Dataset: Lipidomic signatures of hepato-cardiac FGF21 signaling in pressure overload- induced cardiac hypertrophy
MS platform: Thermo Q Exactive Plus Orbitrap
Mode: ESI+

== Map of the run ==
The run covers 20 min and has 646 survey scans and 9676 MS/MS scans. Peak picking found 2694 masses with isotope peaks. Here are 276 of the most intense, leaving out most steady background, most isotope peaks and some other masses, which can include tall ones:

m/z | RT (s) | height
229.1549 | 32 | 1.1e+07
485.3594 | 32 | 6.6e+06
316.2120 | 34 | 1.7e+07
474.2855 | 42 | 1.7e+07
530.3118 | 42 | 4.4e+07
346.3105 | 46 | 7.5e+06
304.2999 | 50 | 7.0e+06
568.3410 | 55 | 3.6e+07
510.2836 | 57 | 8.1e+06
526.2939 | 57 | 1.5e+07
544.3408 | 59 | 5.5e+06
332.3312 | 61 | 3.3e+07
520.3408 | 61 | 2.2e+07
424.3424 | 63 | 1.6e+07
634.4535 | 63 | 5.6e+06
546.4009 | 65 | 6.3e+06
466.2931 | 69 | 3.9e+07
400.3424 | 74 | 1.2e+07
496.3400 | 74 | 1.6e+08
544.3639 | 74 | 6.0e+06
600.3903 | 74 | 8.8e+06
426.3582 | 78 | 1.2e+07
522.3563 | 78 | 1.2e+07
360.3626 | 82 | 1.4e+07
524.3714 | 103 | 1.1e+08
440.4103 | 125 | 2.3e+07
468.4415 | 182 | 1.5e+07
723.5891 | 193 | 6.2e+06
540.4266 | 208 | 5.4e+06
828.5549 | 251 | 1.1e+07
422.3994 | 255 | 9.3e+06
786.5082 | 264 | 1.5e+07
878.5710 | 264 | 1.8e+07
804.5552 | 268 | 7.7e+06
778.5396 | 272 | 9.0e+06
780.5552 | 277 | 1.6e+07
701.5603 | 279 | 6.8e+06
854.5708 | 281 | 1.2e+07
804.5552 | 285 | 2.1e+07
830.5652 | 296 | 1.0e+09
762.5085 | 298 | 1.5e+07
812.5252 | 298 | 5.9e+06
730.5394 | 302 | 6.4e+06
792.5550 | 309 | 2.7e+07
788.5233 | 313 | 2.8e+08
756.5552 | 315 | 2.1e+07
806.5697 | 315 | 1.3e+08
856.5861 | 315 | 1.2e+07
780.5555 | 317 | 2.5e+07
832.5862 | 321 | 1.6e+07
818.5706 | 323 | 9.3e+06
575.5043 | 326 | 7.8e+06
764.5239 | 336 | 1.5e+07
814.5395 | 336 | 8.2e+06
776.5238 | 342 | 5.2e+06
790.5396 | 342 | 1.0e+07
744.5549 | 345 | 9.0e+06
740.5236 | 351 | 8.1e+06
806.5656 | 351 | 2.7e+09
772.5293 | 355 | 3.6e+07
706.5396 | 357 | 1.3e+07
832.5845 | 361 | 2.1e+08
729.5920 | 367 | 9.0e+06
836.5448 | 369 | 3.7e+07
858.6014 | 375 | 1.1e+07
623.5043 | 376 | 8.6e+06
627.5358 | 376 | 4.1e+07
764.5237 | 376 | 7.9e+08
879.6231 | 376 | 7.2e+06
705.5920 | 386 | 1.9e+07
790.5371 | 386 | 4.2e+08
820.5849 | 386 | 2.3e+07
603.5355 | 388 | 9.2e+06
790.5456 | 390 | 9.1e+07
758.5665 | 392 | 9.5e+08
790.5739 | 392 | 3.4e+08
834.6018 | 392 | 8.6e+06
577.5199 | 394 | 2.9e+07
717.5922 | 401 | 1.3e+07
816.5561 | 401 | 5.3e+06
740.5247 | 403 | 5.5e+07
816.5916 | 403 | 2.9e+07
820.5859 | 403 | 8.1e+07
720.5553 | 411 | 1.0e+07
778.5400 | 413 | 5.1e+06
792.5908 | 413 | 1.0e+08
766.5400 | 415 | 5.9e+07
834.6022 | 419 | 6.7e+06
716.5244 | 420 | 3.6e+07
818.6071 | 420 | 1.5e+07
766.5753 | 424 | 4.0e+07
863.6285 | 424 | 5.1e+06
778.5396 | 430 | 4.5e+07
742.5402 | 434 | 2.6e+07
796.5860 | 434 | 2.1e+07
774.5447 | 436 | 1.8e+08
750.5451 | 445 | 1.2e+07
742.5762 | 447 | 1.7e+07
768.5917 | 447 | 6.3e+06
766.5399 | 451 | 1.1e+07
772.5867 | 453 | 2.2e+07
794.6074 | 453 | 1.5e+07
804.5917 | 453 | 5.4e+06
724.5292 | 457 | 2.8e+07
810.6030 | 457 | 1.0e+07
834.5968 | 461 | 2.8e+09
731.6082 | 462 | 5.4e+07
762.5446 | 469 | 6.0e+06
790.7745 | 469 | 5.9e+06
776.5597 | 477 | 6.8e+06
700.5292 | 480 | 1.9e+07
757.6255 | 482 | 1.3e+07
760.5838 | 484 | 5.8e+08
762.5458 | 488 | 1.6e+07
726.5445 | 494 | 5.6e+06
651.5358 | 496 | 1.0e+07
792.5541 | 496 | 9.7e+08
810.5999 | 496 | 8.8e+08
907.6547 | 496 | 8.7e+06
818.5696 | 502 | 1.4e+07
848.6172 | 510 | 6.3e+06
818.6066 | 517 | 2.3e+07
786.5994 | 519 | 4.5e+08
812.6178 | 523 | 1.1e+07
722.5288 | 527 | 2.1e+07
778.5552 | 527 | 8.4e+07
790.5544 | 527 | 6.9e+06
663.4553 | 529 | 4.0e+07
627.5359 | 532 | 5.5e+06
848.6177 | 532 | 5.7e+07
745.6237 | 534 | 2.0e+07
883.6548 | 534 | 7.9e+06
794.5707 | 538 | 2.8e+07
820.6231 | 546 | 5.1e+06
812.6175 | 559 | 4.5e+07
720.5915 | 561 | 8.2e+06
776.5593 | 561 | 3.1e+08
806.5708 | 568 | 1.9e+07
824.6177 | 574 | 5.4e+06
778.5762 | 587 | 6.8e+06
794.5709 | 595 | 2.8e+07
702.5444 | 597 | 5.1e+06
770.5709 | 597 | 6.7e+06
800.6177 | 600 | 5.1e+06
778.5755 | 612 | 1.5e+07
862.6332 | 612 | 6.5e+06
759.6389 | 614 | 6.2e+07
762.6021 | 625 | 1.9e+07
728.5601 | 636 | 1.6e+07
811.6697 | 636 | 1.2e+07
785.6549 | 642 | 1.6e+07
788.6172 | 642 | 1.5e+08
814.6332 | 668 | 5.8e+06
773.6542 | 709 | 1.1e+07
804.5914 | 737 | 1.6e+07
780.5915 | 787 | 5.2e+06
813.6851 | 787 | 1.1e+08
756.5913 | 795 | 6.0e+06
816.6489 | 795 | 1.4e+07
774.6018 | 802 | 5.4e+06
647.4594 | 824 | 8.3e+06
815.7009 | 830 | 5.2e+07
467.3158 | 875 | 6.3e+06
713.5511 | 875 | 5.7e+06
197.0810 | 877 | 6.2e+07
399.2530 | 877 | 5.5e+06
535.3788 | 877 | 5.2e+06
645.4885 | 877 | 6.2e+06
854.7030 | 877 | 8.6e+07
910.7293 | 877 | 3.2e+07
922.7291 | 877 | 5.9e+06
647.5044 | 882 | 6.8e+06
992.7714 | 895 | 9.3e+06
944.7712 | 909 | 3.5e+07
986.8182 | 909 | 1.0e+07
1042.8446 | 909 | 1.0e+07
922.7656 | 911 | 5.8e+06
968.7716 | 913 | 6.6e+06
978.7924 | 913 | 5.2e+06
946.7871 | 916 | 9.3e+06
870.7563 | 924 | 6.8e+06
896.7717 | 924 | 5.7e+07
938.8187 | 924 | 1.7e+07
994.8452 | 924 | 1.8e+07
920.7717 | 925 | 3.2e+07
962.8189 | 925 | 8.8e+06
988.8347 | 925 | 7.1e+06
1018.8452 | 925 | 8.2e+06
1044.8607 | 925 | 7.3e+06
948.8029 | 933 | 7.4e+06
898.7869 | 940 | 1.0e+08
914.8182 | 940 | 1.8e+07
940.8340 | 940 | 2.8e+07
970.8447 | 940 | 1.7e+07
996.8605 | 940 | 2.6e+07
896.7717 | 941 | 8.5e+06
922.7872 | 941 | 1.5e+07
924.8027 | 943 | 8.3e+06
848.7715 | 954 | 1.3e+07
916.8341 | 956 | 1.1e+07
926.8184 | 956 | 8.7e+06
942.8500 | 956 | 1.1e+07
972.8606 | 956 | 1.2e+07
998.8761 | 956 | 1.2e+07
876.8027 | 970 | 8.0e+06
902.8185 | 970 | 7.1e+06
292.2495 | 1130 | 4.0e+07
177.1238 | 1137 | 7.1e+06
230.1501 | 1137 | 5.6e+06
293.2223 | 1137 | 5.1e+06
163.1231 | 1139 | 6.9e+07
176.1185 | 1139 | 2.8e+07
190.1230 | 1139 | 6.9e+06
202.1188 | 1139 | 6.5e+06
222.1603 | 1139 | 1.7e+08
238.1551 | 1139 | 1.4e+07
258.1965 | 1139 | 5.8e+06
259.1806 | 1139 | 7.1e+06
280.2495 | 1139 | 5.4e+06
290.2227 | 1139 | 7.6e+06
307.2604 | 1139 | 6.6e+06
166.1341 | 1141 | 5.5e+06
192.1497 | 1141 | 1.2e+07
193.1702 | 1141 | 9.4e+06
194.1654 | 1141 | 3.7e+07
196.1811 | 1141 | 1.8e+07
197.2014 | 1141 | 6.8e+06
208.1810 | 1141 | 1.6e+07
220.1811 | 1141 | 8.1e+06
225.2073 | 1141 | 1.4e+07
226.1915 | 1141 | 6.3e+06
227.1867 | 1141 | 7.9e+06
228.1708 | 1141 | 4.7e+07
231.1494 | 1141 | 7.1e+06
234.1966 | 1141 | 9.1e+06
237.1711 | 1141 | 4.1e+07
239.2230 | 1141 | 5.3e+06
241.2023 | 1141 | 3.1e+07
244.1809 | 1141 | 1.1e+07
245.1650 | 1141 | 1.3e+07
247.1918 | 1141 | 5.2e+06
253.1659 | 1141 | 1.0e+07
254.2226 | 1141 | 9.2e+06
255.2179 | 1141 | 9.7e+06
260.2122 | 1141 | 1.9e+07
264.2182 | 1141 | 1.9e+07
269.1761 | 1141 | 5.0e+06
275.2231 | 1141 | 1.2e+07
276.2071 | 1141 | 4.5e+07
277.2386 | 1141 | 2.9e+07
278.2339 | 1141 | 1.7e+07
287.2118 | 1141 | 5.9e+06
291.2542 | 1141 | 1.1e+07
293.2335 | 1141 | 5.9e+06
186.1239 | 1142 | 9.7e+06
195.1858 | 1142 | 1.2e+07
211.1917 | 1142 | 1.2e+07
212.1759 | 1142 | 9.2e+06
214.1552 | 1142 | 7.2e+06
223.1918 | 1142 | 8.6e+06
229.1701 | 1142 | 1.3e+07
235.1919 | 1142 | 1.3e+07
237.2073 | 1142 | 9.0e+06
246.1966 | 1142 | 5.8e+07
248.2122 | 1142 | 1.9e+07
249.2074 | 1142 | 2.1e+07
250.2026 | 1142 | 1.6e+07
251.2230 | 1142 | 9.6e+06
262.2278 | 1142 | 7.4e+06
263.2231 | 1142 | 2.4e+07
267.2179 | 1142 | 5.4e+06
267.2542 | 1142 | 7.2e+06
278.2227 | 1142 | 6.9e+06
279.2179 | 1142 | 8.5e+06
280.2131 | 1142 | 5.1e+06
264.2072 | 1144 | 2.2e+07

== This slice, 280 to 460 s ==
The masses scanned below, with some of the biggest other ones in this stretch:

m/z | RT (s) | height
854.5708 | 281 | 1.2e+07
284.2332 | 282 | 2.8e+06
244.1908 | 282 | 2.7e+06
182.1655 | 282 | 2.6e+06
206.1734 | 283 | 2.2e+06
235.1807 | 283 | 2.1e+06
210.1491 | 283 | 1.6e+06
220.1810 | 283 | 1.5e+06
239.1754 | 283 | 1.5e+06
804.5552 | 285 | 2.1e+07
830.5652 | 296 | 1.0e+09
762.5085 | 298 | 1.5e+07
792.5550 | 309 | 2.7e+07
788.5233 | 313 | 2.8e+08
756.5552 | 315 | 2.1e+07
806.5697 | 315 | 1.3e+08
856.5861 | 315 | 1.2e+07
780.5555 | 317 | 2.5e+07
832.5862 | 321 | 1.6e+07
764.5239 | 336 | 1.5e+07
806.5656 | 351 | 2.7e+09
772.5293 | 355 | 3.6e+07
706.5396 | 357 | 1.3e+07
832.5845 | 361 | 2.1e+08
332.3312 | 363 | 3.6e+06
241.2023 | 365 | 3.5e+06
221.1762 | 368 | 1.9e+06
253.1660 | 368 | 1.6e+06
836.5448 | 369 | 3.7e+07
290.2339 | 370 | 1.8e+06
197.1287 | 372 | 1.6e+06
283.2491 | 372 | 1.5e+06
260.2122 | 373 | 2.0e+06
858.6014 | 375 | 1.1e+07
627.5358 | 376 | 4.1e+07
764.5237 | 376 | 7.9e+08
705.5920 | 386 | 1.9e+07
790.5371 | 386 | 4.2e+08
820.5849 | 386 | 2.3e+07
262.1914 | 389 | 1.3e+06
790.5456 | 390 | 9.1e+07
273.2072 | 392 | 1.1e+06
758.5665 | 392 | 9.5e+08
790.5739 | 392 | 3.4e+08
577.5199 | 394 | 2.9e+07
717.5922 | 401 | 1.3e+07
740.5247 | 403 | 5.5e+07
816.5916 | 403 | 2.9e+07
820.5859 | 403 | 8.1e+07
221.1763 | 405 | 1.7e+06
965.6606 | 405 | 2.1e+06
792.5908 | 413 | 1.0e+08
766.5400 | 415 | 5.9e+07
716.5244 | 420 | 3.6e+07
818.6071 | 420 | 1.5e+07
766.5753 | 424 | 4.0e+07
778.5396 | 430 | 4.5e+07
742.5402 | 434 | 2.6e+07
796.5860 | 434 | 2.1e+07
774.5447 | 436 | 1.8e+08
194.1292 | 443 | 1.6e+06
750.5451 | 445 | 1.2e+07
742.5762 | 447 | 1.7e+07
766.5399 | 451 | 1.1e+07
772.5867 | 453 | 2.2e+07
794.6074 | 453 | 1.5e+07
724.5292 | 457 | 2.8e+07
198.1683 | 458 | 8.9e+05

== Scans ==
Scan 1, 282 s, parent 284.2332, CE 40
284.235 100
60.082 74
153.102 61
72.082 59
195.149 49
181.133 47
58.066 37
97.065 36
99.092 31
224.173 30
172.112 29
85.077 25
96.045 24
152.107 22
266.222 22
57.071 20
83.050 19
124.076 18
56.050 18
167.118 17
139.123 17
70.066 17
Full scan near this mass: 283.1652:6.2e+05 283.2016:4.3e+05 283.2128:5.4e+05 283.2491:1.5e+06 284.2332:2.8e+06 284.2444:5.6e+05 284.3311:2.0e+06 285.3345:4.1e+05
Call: Fragments with one fitting formula: 139.123 C8H15N2+, 124.076 C7H10NO+, 99.092 C5H11N2+, 97.065 C6H9O+, 96.045 C5H6NO+, 85.077 C4H9N2+, 83.050 C5H7O+, 72.082 C4H10N+, 70.066 C4H8N+, 60.082 C3H10N+, 58.066 C3H8N+, 57.071 C4H9+, 56.050 C3H6N+. The spectrum may be mixed.

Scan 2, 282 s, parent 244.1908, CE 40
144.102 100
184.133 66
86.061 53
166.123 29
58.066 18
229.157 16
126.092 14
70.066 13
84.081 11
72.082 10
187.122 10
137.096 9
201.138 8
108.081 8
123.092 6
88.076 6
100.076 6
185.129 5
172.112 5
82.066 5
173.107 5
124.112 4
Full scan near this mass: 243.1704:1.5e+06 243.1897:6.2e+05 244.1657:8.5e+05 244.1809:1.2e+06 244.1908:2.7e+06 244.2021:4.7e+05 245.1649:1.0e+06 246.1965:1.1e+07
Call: Fragments with one fitting formula: 100.076 C5H10NO+, 88.076 C4H10NO+, 86.061 C4H8NO+, 84.081 C5H10N+, 82.066 C5H8N+, 72.082 C4H10N+, 70.066 C4H8N+, 58.066 C3H8N+. The spectrum may be mixed.

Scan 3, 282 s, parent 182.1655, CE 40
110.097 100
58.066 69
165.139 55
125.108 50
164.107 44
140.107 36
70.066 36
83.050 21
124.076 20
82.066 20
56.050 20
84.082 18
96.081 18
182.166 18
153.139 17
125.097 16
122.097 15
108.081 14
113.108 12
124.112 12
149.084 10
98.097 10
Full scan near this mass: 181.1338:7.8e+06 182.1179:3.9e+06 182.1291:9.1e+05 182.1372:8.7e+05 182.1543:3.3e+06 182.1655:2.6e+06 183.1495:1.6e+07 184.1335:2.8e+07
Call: Ion C10H20N3+, likely [M+H]+ of C10H19N3; structure open. The spectrum may be mixed.
Assigned peaks: 182.166: precursor; 165.139: C10H17N2+; 153.139: C9H17N2+; 125.108: C7H13N2+; 124.112: C8H14N+; 113.108: C6H13N2+; 110.097: C7H12N+; 108.081: C7H10N+; 98.097: C6H12N+; 96.081: C6H10N+; 84.082: C5H10N+; 82.066: C5H8N+; 70.066: C4H8N+; 58.066: C3H8N+; 56.050: C3H6N+

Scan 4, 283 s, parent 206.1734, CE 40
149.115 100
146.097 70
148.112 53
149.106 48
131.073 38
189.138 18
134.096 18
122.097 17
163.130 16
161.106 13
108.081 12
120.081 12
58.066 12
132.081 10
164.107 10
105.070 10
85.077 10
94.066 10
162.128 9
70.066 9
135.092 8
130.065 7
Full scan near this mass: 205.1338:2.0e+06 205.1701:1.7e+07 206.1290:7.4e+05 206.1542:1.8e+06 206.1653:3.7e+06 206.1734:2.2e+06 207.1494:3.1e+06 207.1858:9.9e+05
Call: Not annotated. The spectrum may be mixed.

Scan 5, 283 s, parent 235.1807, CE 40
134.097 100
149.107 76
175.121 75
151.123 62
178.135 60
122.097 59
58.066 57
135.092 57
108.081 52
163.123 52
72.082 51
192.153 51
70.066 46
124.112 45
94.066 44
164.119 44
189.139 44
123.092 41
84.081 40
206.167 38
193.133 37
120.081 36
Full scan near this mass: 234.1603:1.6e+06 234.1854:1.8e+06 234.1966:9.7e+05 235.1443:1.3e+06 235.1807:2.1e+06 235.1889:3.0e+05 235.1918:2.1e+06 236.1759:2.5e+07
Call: Losses from the precursor: C2H6O to 189.139. Fragments with one fitting formula: 164.119 C9H14N3+, 124.112 C8H14N+, 123.092 C7H11N2+, 108.081 C7H10N+, 94.066 C6H8N+, 84.081 C5H10N+, 72.082 C4H10N+, 70.066 C4H8N+, 58.066 C3H8N+. The spectrum may be mixed.

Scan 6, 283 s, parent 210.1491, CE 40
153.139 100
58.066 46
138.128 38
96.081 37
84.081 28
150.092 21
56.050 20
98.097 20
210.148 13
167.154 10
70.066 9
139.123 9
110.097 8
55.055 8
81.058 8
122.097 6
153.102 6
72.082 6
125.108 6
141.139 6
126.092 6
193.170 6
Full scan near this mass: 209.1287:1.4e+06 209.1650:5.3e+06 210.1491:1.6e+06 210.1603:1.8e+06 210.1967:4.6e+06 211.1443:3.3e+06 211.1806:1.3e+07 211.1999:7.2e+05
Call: Ion formula probably C12H20NO2+. This spectrum alone may not be enough to confirm it. The spectrum may be mixed.
Assigned peaks: 210.148: precursor; 150.092: C9H12NO+; 138.128: C9H16N+; 126.092: C7H12NO+; 110.097: C7H12N+; 98.097: C6H12N+; 96.081: C6H10N+; 84.081: C5H10N+; 72.082: C4H10N+; 70.066: C4H8N+; 58.066: C3H8N+; 56.050: C3H6N+; 55.055: C4H7+

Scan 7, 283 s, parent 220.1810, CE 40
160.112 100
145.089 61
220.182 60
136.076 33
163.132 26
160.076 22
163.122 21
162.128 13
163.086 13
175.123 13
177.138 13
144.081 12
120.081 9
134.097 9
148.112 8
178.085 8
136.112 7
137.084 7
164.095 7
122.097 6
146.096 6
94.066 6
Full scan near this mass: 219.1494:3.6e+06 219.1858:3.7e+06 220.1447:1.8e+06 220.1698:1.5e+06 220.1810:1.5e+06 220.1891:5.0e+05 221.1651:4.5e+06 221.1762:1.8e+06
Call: Ion formula C13H22N3+; adduct and structure open. This ion alone may not settle the call. The spectrum may be mixed.

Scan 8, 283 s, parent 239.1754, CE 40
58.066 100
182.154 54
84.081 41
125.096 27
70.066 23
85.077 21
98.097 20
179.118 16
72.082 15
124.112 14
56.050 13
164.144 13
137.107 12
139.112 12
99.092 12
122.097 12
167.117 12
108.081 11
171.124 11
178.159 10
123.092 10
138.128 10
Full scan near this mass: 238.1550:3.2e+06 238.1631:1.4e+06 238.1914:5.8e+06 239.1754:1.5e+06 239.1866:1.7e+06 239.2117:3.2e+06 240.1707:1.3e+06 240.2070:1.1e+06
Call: Ion formula probably C13H23N2O2+. This ion alone may not settle the call. The spectrum may be mixed.
Assigned peaks: 164.144: C11H18N+; 139.112: C9H15O+; 138.128: C9H16N+; 137.107: C8H13N2+; 125.096: C8H13O+; 124.112: C8H14N+; 123.092: C7H11N2+; 108.081: C7H10N+; 99.092: C5H11N2+; 98.097: C6H12N+; 85.077: C4H9N2+; 84.081: C5H10N+; 72.082: C4H10N+; 70.066: C4H8N+; 58.066: C3H8N+; 56.050: C3H6N+

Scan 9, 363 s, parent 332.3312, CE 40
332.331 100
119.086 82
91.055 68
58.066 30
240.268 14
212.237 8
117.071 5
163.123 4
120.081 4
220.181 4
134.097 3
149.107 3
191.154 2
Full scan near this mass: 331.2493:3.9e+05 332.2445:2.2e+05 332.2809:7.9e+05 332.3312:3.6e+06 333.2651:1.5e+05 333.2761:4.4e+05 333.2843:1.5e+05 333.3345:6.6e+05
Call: Ranked ion formulas (unconfirmed): C23H42N+, score 0.81. Assuming C23H42N+: fragments: 119.086 C9H11+, 117.071 C9H9+, 91.055 C7H7+, 58.066 C3H8N+.

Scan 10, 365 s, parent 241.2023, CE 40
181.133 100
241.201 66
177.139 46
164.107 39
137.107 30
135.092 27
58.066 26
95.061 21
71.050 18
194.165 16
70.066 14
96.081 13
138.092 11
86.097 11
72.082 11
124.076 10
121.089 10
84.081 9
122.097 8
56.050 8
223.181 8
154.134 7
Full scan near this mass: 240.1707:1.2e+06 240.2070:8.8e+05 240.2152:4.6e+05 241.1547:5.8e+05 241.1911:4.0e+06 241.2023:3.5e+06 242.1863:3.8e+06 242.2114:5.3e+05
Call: Fragments with one fitting formula: 137.107 C8H13N2+, 96.081 C6H10N+, 95.061 C5H7N2+, 86.097 C5H12N+, 84.081 C5H10N+, 72.082 C4H10N+, 70.066 C4H8N+, 58.066 C3H8N+, 56.050 C3H6N+. The spectrum may be mixed.

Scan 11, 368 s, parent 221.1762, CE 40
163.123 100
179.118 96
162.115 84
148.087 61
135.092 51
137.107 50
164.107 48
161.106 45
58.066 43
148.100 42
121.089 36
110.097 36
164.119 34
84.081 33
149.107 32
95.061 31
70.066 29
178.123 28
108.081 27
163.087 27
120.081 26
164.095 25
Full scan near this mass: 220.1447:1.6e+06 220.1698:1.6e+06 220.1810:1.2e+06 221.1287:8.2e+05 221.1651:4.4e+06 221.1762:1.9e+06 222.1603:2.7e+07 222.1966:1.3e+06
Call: Ion formula C12H21N4+; adduct and structure open. This ion alone may not settle the call. The spectrum may be mixed.
Assigned peaks: 178.123: C9H14N4+•; 164.119: C9H14N3+; 164.107: C8H12N4+•; 162.115: C10H14N2+•; 149.107: C9H13N2+; 148.100: C9H12N2+•; 148.087: C8H10N3+; 137.107: C8H13N2+; 121.089: C8H11N+•; 110.097: C7H12N+; 108.081: C7H10N+; 95.061: C5H7N2+; 84.081: C5H10N+; 70.066: C4H8N+; 58.066: C3H8N+

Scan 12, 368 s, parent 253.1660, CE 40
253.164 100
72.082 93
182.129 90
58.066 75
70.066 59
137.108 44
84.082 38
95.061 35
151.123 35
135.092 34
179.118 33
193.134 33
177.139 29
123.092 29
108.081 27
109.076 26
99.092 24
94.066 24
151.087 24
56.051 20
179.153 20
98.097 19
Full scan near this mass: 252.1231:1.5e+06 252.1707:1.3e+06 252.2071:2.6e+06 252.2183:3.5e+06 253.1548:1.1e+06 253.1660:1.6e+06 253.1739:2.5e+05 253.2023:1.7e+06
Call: Fragments with one fitting formula: 137.108 C8H13N2+, 123.092 C7H11N2+, 109.076 C6H9N2+, 108.081 C7H10N+, 99.092 C5H11N2+, 98.097 C6H12N+, 95.061 C5H7N2+, 94.066 C6H8N+, 84.082 C5H10N+, 72.082 C4H10N+, 70.066 C4H8N+, 58.066 C3H8N+. The spectrum may be mixed.

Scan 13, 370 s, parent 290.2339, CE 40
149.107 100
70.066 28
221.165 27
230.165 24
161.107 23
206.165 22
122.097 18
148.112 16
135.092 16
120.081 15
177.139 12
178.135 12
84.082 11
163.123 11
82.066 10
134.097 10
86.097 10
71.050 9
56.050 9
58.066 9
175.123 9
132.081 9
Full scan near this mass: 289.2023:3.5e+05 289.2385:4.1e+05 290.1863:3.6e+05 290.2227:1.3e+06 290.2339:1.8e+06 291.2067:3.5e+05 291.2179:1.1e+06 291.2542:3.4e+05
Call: Fragments with one fitting formula: 86.097 C5H12N+, 84.082 C5H10N+, 82.066 C5H8N+, 71.050 C4H7O+, 70.066 C4H8N+, 56.050 C3H6N+. The spectrum may be mixed.

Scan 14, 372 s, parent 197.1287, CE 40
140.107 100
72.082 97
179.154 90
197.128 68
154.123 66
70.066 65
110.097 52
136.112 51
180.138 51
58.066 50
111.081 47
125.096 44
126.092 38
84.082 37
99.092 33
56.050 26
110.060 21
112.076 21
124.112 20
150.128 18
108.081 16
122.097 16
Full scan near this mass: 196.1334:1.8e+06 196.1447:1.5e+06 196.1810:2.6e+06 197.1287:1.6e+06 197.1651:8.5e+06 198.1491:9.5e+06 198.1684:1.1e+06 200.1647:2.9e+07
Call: Ion C10H17N2O2+, likely [M+H]+ of C10H16N2O2; structure open. The spectrum may be mixed.
Assigned peaks: 197.128: precursor; 154.123: C9H16NO+; 140.107: C8H14NO+; 136.112: C9H14N+; 126.092: C7H12NO+; 125.096: C8H13O+; 124.112: C8H14N+; 112.076: C6H10NO+; 111.081: C7H11O+; 110.097: C7H12N+; 110.060: C6H8NO+; 108.081: C7H10N+; 99.092: C5H11N2+; 84.082: C5H10N+; 72.082: C4H10N+; 70.066: C4H8N+; 58.066: C3H8N+; 56.050: C3H6N+

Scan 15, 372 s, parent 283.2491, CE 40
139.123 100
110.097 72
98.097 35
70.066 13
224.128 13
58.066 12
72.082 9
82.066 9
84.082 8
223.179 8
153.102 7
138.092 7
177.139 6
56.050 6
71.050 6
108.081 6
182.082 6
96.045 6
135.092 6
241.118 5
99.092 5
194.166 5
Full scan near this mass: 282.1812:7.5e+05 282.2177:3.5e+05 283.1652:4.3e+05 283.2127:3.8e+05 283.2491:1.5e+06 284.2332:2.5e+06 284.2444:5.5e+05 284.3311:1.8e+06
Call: Fragments with one fitting formula: 139.123 C8H15N2+, 110.097 C7H12N+, 108.081 C7H10N+, 99.092 C5H11N2+, 98.097 C6H12N+, 96.045 C5H6NO+, 84.082 C5H10N+, 82.066 C5H8N+, 72.082 C4H10N+, 71.050 C4H7O+, 70.066 C4H8N+, 58.066 C3H8N+, 56.050 C3H6N+. Ranked ion formulas (unconfirmed): C15H31N4O+, score 0.24. The spectrum may be mixed.

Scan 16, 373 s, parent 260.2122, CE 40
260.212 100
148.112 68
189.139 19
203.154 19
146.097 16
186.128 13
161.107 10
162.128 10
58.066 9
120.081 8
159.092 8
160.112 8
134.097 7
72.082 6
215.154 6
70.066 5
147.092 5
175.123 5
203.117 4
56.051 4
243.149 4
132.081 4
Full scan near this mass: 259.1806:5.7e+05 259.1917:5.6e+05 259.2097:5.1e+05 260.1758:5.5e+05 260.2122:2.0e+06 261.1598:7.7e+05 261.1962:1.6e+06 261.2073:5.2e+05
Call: Ion formula probably C16H26N3+. This ion alone may not settle the call.
Assigned peaks: 260.212: precursor; 189.139: C12H17N2+; 186.128: C13H16N+; 161.107: C10H13N2+; 160.112: C11H14N+; 159.092: C10H11N2+; 148.112: C10H14N+; 147.092: C9H11N2+; 146.097: C10H12N+; 132.081: C9H10N+; 72.082: C4H10N+; 70.066: C4H8N+; 58.066: C3H8N+; 56.051: C3H6N+

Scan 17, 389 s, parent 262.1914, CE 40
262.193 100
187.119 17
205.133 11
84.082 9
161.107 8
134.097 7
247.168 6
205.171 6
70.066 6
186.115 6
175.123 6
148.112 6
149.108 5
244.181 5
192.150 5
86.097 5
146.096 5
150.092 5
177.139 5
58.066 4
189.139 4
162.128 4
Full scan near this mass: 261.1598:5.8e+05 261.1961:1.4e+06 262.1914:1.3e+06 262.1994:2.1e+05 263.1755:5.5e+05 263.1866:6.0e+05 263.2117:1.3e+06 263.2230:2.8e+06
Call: Losses from the precursor: H2O to 244.181. Fragments with one fitting formula: 149.108 C9H13N2+, 86.097 C5H12N+, 84.082 C5H10N+, 70.066 C4H8N+, 58.066 C3H8N+.

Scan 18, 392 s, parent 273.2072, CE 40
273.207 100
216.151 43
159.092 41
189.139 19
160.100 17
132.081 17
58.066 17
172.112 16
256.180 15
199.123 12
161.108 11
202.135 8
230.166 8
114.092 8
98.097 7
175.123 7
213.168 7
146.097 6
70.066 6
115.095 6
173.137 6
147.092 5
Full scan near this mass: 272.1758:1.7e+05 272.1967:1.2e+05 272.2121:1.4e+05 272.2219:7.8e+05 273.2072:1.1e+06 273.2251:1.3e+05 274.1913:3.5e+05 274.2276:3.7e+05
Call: Fragments with one fitting formula: 161.108 C10H13N2+, 147.092 C9H11N2+, 146.097 C10H12N+, 132.081 C9H10N+, 98.097 C6H12N+, 70.066 C4H8N+, 58.066 C3H8N+.

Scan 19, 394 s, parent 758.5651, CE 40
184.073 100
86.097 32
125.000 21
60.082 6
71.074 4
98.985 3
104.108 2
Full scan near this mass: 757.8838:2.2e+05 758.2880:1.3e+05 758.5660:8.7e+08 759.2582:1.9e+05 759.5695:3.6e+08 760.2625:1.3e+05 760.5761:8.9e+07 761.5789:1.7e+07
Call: Tentatively the lipid PC 34:3 (C42H78NO8P, [M+H]+). What was isolated is the M+2 isotope of that ion.

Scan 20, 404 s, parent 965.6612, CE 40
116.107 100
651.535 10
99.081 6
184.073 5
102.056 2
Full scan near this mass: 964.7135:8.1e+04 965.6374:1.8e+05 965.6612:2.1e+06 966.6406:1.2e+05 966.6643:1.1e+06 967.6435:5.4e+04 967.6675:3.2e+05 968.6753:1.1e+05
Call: Fragments with one fitting formula: 116.107 C6H14NO+, 99.081 C6H11O+.

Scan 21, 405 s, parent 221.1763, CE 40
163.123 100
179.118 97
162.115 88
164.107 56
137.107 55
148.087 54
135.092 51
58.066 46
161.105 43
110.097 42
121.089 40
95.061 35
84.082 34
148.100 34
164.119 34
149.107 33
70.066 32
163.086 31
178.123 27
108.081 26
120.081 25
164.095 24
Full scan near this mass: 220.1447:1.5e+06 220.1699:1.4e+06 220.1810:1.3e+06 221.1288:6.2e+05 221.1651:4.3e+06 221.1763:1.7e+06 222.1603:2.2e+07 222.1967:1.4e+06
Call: Ion formula C12H21N4+; adduct and structure open. This ion alone may not settle the call. The spectrum may be mixed.
Assigned peaks: 178.123: C9H14N4+•; 164.119: C9H14N3+; 164.107: C8H12N4+•; 162.115: C10H14N2+•; 149.107: C9H13N2+; 148.100: C9H12N2+•; 148.087: C8H10N3+; 137.107: C8H13N2+; 121.089: C8H11N+•; 110.097: C7H12N+; 108.081: C7H10N+; 95.061: C5H7N2+; 84.082: C5H10N+; 70.066: C4H8N+; 58.066: C3H8N+

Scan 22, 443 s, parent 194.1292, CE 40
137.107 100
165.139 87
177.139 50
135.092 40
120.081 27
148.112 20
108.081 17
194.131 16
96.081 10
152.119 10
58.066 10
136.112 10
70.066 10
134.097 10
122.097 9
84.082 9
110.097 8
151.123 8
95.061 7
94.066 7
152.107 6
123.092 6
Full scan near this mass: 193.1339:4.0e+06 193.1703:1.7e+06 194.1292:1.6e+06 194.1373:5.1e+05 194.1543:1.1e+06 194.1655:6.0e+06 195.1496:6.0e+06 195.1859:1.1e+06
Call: Ion formula probably C10H16N3O+. The spectrum may be mixed.
Assigned peaks: 194.131: precursor; 152.119: C8H14N3+; 152.107: C9H14NO+; 151.123: C9H15N2+; 137.107: C8H13N2+; 136.112: C9H14N+; 123.092: C7H11N2+; 110.097: C7H12N+; 108.081: C7H10N+; 96.081: C6H10N+; 95.061: C5H7N2+; 94.066: C6H8N+; 84.082: C5H10N+; 70.066: C4H8N+; 58.066: C3H8N+
Candidates for C10H15N3O [M+H]+, with the chance of each: Sabcomeline, CON=C(C#N)C1CN2CCC1CC2 (0.26); none of these (0.74)

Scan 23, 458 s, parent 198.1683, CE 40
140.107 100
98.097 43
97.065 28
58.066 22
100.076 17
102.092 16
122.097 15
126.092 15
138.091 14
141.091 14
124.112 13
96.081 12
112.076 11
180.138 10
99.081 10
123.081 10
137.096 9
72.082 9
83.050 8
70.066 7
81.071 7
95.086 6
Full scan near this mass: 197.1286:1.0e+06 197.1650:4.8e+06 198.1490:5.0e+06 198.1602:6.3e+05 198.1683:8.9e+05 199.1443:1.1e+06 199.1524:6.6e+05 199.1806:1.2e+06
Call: Ion formula C11H21N2O+; adduct and structure open. What was isolated is the M+1 isotope of that ion. The spectrum may be mixed.

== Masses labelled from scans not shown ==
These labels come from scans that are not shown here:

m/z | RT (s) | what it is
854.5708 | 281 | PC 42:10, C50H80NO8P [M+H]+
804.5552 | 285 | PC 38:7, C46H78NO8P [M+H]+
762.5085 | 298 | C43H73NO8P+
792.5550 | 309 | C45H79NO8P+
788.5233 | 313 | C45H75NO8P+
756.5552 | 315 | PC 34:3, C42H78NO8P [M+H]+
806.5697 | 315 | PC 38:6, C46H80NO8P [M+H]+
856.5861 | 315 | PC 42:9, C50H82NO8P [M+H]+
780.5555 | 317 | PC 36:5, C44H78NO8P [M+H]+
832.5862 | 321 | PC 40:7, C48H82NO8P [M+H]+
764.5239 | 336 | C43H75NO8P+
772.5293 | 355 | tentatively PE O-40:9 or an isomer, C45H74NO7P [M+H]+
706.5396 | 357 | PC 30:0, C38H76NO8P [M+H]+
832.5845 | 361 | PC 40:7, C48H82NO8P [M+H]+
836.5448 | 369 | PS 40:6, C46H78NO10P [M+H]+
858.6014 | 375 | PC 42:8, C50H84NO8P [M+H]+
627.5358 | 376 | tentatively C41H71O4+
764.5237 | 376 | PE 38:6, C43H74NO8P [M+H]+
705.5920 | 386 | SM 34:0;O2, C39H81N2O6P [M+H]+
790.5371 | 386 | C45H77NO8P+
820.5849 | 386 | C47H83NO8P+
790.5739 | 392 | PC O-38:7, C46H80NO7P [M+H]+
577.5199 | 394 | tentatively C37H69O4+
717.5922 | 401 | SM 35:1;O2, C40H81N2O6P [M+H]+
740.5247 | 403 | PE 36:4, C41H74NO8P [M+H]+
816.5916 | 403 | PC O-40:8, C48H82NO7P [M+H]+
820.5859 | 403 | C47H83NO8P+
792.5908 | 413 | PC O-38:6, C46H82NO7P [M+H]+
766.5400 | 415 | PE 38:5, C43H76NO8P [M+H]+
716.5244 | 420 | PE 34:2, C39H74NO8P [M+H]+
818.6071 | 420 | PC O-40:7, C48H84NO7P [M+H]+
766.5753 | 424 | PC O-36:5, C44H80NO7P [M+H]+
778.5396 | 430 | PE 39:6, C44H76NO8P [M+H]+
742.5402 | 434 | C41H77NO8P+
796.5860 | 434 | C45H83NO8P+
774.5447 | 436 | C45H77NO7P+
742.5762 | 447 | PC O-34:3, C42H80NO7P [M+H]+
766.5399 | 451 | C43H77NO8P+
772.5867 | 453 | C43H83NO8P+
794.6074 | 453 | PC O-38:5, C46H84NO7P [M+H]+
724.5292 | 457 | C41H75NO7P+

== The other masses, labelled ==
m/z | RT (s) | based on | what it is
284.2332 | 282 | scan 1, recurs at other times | unlabelled (perhaps background, or a peak's tail)
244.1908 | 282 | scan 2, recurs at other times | unlabelled (perhaps background, or a peak's tail)
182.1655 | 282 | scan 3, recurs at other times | probably C10H19N3 [M+H]+ (the spectrum may be mixed) (perhaps background, or a peak's tail)
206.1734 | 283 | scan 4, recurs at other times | unlabelled (perhaps background, or a peak's tail)
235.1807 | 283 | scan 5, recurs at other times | unlabelled (perhaps background, or a peak's tail)
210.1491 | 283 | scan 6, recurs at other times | tentatively C12H20NO2+ (the spectrum may be mixed) (perhaps background, or a peak's tail)
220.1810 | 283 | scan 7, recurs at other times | probably C13H22N3+ (the spectrum may be mixed) (perhaps background, or a peak's tail)
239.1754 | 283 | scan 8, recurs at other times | tentatively C13H23N2O2+ (the spectrum may be mixed) (perhaps background, or a peak's tail)
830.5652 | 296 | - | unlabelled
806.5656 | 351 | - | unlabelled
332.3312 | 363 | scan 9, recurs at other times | unlabelled (perhaps background, or a peak's tail)
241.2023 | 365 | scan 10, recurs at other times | unlabelled (perhaps background, or a peak's tail)
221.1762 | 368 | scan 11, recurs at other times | probably C12H21N4+ (the spectrum may be mixed) (perhaps background, or a peak's tail)
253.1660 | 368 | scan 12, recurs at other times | unlabelled (perhaps background, or a peak's tail)
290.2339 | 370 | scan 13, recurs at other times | unlabelled (perhaps background, or a peak's tail)
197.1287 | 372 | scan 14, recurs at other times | probably C10H16N2O2 [M+H]+ (the spectrum may be mixed) (perhaps background, or a peak's tail)
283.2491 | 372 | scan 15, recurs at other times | unlabelled (perhaps background, or a peak's tail)
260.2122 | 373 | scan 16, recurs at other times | tentatively C16H26N3+ (perhaps background, or a peak's tail)
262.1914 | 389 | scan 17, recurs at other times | unlabelled (perhaps background, or a peak's tail)
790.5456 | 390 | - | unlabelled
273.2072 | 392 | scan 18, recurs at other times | unlabelled (perhaps background, or a peak's tail)
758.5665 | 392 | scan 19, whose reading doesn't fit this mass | unlabelled
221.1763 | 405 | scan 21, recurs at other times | probably C12H21N4+ (the spectrum may be mixed) (perhaps background, or a peak's tail)
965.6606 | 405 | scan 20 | unlabelled
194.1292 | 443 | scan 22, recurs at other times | tentatively C10H16N3O+ (the spectrum may be mixed) (perhaps background, or a peak's tail)
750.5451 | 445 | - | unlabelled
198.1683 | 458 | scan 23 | perhaps an isotope peak of C11H21N2O+